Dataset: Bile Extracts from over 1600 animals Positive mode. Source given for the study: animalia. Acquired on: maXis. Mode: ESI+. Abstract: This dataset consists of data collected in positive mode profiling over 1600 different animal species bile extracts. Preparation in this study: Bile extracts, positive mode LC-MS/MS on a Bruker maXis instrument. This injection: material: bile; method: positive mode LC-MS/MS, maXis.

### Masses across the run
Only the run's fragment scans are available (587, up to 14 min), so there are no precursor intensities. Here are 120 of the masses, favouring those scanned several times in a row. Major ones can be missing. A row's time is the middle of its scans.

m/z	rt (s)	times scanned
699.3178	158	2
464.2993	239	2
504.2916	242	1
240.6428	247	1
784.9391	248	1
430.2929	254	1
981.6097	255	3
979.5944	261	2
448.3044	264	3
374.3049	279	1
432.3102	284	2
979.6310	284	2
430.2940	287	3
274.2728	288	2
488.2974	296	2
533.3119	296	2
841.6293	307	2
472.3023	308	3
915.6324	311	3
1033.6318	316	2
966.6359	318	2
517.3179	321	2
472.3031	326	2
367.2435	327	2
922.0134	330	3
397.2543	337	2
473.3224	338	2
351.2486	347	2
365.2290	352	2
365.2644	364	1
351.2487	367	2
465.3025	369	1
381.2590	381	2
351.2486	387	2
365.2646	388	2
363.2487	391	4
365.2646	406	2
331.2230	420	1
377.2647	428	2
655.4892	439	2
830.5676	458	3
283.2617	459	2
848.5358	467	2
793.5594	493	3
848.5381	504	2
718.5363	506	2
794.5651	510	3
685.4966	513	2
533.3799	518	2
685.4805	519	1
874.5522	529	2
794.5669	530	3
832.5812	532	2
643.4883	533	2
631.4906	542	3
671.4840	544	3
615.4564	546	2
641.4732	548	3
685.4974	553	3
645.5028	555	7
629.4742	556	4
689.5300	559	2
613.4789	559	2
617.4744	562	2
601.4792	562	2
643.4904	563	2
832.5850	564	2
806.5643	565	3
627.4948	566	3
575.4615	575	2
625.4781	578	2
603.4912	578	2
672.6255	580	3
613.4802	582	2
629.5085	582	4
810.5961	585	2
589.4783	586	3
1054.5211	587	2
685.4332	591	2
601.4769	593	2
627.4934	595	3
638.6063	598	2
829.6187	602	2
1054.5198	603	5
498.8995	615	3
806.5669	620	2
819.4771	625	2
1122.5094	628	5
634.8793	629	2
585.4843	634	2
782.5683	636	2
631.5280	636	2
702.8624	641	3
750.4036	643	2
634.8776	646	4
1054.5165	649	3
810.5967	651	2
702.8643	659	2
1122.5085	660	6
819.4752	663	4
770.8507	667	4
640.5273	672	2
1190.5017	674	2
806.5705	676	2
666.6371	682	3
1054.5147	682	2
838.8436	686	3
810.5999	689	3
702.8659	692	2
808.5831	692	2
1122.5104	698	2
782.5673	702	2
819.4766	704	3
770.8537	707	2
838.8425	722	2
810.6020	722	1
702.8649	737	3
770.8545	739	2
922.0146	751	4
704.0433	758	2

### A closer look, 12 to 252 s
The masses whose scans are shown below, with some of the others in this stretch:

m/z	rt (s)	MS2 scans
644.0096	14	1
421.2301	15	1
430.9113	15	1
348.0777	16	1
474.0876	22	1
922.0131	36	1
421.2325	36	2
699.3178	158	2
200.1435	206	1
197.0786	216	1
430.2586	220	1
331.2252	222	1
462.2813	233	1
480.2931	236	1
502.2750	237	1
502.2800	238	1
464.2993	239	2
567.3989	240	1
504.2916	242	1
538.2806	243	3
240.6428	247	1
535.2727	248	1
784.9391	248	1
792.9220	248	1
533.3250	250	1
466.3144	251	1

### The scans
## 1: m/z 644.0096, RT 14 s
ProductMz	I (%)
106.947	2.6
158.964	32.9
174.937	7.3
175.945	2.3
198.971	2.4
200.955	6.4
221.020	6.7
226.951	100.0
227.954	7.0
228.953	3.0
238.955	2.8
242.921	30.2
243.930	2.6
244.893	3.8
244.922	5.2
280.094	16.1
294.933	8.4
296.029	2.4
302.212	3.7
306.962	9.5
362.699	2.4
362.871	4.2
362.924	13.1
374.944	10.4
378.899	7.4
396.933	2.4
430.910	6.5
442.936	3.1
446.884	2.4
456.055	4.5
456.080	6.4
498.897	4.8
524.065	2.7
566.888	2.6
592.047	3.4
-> Likely inorganic or metal-containing ion. Confidence 0.80.

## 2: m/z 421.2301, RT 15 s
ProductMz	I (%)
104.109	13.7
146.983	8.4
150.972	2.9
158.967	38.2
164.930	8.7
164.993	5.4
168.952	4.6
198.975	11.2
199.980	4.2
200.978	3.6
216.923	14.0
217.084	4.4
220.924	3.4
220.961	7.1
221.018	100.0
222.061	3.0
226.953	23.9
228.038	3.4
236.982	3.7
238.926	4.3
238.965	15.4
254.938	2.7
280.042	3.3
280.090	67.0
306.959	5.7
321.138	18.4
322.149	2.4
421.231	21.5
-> Composition C18H39NaO7P+; not identified further. A better scan would help confirm this.

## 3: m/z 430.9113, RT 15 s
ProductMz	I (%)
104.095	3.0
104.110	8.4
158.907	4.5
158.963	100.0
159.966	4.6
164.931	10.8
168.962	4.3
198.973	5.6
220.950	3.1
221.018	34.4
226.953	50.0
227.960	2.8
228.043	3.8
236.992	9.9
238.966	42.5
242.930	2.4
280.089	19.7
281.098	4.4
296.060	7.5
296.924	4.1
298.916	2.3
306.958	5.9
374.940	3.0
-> Likely salt cluster ion. A better scan would help confirm this. Confidence 0.93.

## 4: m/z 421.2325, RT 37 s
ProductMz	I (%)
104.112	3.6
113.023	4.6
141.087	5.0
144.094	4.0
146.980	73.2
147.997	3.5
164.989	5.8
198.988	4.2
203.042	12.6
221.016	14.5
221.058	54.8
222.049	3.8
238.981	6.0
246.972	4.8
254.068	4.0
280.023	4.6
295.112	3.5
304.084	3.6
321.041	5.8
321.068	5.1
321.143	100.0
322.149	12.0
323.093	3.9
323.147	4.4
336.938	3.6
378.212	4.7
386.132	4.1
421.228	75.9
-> [M+Na]+ of C18H39O7P; best candidate, uncertain: Tri(butoxyethyl)phosphate, CCCCOCCOP(=O)(OCCOCCCC)OCCOCCCC. Confidence 0.64. Likely class: Organic phosphoric acids and derivatives.
Peak formulas, by exact mass: 113.023 = C5H5O3+ | 203.042 = C6H13NaO4P+ | 321.143 = C12H27NaO6P+ | 421.228 = C18H39NaO7P+ precursor
Structure candidates for C18H39O7P [M+Na]+, most likely first: Tri(butoxyethyl)phosphate, CCCCOCCOP(=O)(OCCOCCCC)OCCOCCCC 64% | tris[2-(2-methylpropoxy)ethyl] phosphate, CC(C)COCCOP(=O)(OCCOCC(C)C)OCCOCC(C)C 16% | other 20%

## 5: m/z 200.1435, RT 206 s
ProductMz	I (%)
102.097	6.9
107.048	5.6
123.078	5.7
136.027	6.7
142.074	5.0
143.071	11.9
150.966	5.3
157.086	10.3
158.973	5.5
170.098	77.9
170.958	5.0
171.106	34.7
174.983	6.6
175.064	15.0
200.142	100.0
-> Composition C14H18N+; not identified further. A better scan would help confirm this.

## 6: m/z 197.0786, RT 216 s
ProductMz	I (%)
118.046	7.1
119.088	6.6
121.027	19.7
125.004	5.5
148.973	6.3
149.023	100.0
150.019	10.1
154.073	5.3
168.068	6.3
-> Ion formula probably C10H13O4+. Possibly formed in the source. Confidence 0.52.
Peak formulas, by exact mass: 121.027 = C7H5O2+ loss of C3H8O2 | 149.023 = C8H5O3+

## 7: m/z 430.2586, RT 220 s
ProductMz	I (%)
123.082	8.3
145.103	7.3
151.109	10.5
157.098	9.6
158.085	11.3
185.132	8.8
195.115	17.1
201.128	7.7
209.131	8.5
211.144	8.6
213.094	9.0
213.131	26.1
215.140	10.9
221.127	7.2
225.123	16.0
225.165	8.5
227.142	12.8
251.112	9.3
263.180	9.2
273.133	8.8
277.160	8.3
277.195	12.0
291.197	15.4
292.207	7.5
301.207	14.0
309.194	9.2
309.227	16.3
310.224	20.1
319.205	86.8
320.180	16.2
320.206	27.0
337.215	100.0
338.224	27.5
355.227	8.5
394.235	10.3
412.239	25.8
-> Ion formula probably C25H36NO5+. Confidence 0.77.
Peak formulas, by exact mass: 185.132 = C14H17+ | 201.128 = C14H17O+ | 209.131 = C16H17+ | 225.165 = C17H21+ | 227.142 = C16H19O+ | 263.180 = C20H23+ | 277.195 = C21H25+ | 291.197 = C18H27O3+ | 292.207 = C21H26N+ | 319.205 = C23H27O+ | 337.215 = C23H29O2+ loss of C2H7NO3 | 355.227 = C23H31O3+ loss of C2H5NO2 | 394.235 = C25H32NO3+ loss of 2 H2O

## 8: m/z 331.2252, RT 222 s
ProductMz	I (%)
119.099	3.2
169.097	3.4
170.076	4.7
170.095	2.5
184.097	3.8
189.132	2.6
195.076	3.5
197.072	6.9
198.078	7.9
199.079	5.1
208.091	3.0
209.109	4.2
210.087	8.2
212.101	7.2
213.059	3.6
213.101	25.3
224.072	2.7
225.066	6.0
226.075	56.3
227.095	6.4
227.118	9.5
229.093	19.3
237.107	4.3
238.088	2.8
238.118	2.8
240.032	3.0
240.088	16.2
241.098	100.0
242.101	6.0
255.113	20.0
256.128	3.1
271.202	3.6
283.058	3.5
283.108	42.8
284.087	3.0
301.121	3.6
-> Likely metal adduct ion. Confidence 0.57.

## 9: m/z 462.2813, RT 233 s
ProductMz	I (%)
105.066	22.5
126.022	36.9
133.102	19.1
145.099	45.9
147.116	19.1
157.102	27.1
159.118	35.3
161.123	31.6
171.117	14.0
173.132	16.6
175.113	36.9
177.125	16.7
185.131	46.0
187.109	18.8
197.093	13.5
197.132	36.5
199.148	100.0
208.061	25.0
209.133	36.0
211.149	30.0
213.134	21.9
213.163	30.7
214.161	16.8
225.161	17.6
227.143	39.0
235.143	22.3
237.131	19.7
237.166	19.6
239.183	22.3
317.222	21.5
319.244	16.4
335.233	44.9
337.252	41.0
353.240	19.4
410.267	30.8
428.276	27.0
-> Ion formula probably C26H40NO6+. This ion alone may not settle the call. Confidence 0.59.
Peak formulas, by exact mass: 133.102 = C10H13+ | 147.116 = C11H15+ | 157.102 = C12H13+ | 159.118 = C12H15+ | 171.117 = C13H15+ | 173.132 = C13H17+ | 185.131 = C14H17+ | 197.132 = C15H17+ | 199.148 = C15H19+ | 208.061 = C10H10NO4+ | 209.133 = C16H17+ | 211.149 = C16H19+ | 213.163 = C16H21+ | 214.161 = C15H20N+ | 227.143 = C16H19O+ | 319.244 = C24H31+ | 337.252 = C24H33O+

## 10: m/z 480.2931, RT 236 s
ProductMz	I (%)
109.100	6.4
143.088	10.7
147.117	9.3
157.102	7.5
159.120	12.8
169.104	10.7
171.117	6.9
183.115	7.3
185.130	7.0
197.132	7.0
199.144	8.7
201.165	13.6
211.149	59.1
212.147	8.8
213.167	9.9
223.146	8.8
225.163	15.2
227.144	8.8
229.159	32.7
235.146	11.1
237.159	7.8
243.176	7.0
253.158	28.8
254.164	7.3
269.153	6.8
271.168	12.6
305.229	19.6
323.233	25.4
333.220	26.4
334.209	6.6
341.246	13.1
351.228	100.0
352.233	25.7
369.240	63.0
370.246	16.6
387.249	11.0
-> Ion formula probably C26H42NO7+. Confidence 0.69. Likely class: Steroids and steroid derivatives.
Peak formulas, by exact mass: 109.100 = C8H13+ | 147.117 = C11H15+ | 157.102 = C12H13+ | 171.117 = C13H15+ | 183.115 = C14H15+ | 197.132 = C15H17+ | 201.165 = C15H21+ | 211.149 = C16H19+ | 223.146 = C17H19+ | 225.163 = C17H21+ | 227.144 = C16H19O+ | 229.159 = C16H21O+ | 235.146 = C18H19+ | 243.176 = C17H23O+ | 253.158 = C18H21O+ | 271.168 = C18H23O2+ | 305.229 = C23H29+ | 333.220 = C24H29O+ | 341.246 = C23H33O2+ | 351.228 = C24H31O2+ | 369.240 = C24H33O3+

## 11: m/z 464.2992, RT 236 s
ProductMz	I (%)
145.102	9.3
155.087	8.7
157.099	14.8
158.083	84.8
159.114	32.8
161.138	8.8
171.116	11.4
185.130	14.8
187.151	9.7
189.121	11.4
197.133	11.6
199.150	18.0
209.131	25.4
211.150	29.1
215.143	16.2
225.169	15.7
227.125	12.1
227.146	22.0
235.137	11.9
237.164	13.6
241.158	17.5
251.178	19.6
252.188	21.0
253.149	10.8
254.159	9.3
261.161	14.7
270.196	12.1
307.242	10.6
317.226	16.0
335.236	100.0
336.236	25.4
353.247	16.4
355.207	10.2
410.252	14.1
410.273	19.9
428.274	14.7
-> C26H42NO6+; most likely C26H41NO6 as [M+H]+. No structure assigned. Confidence 0.81. Likely class: Steroids and steroid derivatives.
Peak formulas, by exact mass: 145.102 = C11H13+ | 171.116 = C13H15+ | 197.133 = C15H17+ | 209.131 = C16H17+ | 215.143 = C15H19O+ | 237.164 = C18H21+ | 241.158 = C17H21O+ | 251.178 = C19H23+ | 254.159 = C10H24NO6+ | 307.242 = C23H31+ | 317.226 = C24H29+ | 335.236 = C24H31O+ | 336.236 = C16H34NO6+ | 353.247 = C24H33O2+ | 410.252 = C22H36NO6+ loss of C4H6
Structure candidates for C26H41NO6 [M+H]+, most likely first: 7-oxo-glycodeoxycholate, CC(CCC(=O)NCC(=O)O)C1CCC2C3C(=O)CC4CC(O)CCC4(C)C3CC(O)C12C 24% | CC(CCC(=O)NCC(=O)O)C1CCC2C3C(O)CC4CC(=O)CCC4(C)C3CC(O)C12C (in silico) 9% | other 67%

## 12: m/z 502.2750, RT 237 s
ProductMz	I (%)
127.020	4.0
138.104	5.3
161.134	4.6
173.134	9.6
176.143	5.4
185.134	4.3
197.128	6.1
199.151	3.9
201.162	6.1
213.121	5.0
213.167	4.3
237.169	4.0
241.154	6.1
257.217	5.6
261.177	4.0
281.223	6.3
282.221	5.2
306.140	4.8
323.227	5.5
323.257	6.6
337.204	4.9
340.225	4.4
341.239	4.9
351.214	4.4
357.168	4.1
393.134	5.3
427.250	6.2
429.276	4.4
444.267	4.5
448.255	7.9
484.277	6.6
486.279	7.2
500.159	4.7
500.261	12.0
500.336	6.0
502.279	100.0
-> Ion formula probably C26H41NNaO7+. This ion alone may not settle the call.

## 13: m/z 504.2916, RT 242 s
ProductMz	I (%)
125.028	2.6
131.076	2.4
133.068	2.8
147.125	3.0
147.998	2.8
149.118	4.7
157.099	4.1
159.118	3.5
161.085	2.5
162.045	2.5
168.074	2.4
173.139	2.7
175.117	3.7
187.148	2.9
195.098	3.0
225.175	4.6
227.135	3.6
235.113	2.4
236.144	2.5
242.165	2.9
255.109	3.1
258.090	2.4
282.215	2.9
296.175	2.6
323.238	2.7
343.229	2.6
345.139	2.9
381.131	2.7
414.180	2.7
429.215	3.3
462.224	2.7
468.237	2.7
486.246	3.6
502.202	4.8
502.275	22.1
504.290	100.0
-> Ion formula probably C26H43NNaO7+. A better scan would help confirm this.

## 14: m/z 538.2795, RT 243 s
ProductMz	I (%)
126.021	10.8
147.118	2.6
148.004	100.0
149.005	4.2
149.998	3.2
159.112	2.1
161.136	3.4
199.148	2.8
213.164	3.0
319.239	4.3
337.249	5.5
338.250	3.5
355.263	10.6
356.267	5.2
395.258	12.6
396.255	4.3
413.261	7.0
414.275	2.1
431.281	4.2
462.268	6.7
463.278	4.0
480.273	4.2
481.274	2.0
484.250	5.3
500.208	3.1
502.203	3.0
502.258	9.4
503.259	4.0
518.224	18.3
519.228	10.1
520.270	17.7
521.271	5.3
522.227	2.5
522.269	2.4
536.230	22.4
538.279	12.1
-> C26H45NNaO7S+; most likely C26H45NO7S as [M+Na]+. No structure assigned. Confidence 0.98. Likely class: Steroids and steroid derivatives.
Peak formulas, by exact mass: 126.021 = C2H8NO3S+ | 480.273 = C24H43NNaO5S+ loss of C2H2O2 | 520.270 = C26H43NNaO6S+ loss of H2O | 538.279 = C26H45NNaO7S+ precursor

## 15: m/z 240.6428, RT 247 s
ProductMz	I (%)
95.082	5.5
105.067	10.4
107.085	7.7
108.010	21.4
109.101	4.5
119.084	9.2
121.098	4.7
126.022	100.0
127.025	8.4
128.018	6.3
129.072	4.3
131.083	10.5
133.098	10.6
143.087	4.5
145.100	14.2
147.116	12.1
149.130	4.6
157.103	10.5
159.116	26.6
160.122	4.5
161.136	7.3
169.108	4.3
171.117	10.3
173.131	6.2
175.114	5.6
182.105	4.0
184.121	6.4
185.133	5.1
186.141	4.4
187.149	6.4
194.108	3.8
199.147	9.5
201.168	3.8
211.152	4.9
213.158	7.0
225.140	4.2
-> Formula: undetermined. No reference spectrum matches.

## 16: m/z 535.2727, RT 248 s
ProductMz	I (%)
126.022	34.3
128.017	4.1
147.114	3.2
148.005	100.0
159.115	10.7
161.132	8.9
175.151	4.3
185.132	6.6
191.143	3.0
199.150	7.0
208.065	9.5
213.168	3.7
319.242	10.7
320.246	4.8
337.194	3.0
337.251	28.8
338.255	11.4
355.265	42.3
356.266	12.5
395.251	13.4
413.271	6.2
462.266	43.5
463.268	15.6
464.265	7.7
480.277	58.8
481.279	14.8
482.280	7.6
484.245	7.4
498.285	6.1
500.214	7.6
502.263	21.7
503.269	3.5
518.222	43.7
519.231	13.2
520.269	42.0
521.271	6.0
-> Ion formula probably C27H44NaO7S+. This ion alone may not settle the call.

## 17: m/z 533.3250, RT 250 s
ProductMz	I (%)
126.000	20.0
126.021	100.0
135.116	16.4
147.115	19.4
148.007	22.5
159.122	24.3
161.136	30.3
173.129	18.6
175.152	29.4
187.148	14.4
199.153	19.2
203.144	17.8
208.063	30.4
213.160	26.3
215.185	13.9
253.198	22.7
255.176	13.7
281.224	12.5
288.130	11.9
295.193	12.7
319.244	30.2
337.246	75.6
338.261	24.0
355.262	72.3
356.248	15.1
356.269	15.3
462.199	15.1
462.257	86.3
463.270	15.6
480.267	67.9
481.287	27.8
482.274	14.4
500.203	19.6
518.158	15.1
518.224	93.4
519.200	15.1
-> C26H49N2O7S+; most likely C26H45NO7S as [M+NH4]+. No structure assigned. Confidence 0.91. Likely class: Steroids and steroid derivatives.
Peak formulas, by exact mass: 126.000 = C5H4NOS+ | 135.116 = C10H15+ | 148.007 = C4H6NO3S+ | 161.136 = C9H21S+ | 173.129 = C8H17N2O2+ | 175.152 = C10H23S+ | 187.148 = C14H19+ | 199.153 = C12H23S+ | 203.144 = C14H19O+ | 208.063 = C7H14NO4S+ | 213.160 = C11H21N2O2+ | 253.198 = C16H29S+ | 355.262 = C24H35O2+ | 463.270 = C23H43O7S+ loss of C3H6N2

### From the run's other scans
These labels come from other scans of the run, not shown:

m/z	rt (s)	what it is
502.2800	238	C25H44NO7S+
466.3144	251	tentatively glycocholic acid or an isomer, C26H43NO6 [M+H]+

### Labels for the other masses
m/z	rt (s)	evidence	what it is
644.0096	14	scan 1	probably an inorganic or metal-containing ion
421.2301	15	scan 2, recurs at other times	probably C18H39NaO7P+ (perhaps background, or a peak's tail)
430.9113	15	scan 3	probably a salt cluster ion
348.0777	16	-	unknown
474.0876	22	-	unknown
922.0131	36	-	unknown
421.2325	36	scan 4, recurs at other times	tentatively Tri(butoxyethyl)phosphate, C18H39O7P [M+Na]+, usually a lab contaminant (perhaps background, or a peak's tail)
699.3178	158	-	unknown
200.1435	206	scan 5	probably C14H18N+
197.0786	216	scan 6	tentatively C10H13O4+
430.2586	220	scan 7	tentatively C25H36NO5+
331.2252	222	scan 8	probably a metal adduct ion
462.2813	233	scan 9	tentatively C26H40NO6+
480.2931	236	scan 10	tentatively C26H42NO7+
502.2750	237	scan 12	tentatively C26H41NNaO7+
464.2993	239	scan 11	probably C26H41NO6 [M+H]+
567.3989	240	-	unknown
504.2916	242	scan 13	tentatively C26H43NNaO7+
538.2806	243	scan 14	probably C26H45NO7S [M+Na]+
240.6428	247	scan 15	unknown
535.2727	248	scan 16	tentatively C27H44NaO7S+
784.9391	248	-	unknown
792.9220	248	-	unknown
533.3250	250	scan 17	probably C26H45NO7S [M+NH4]+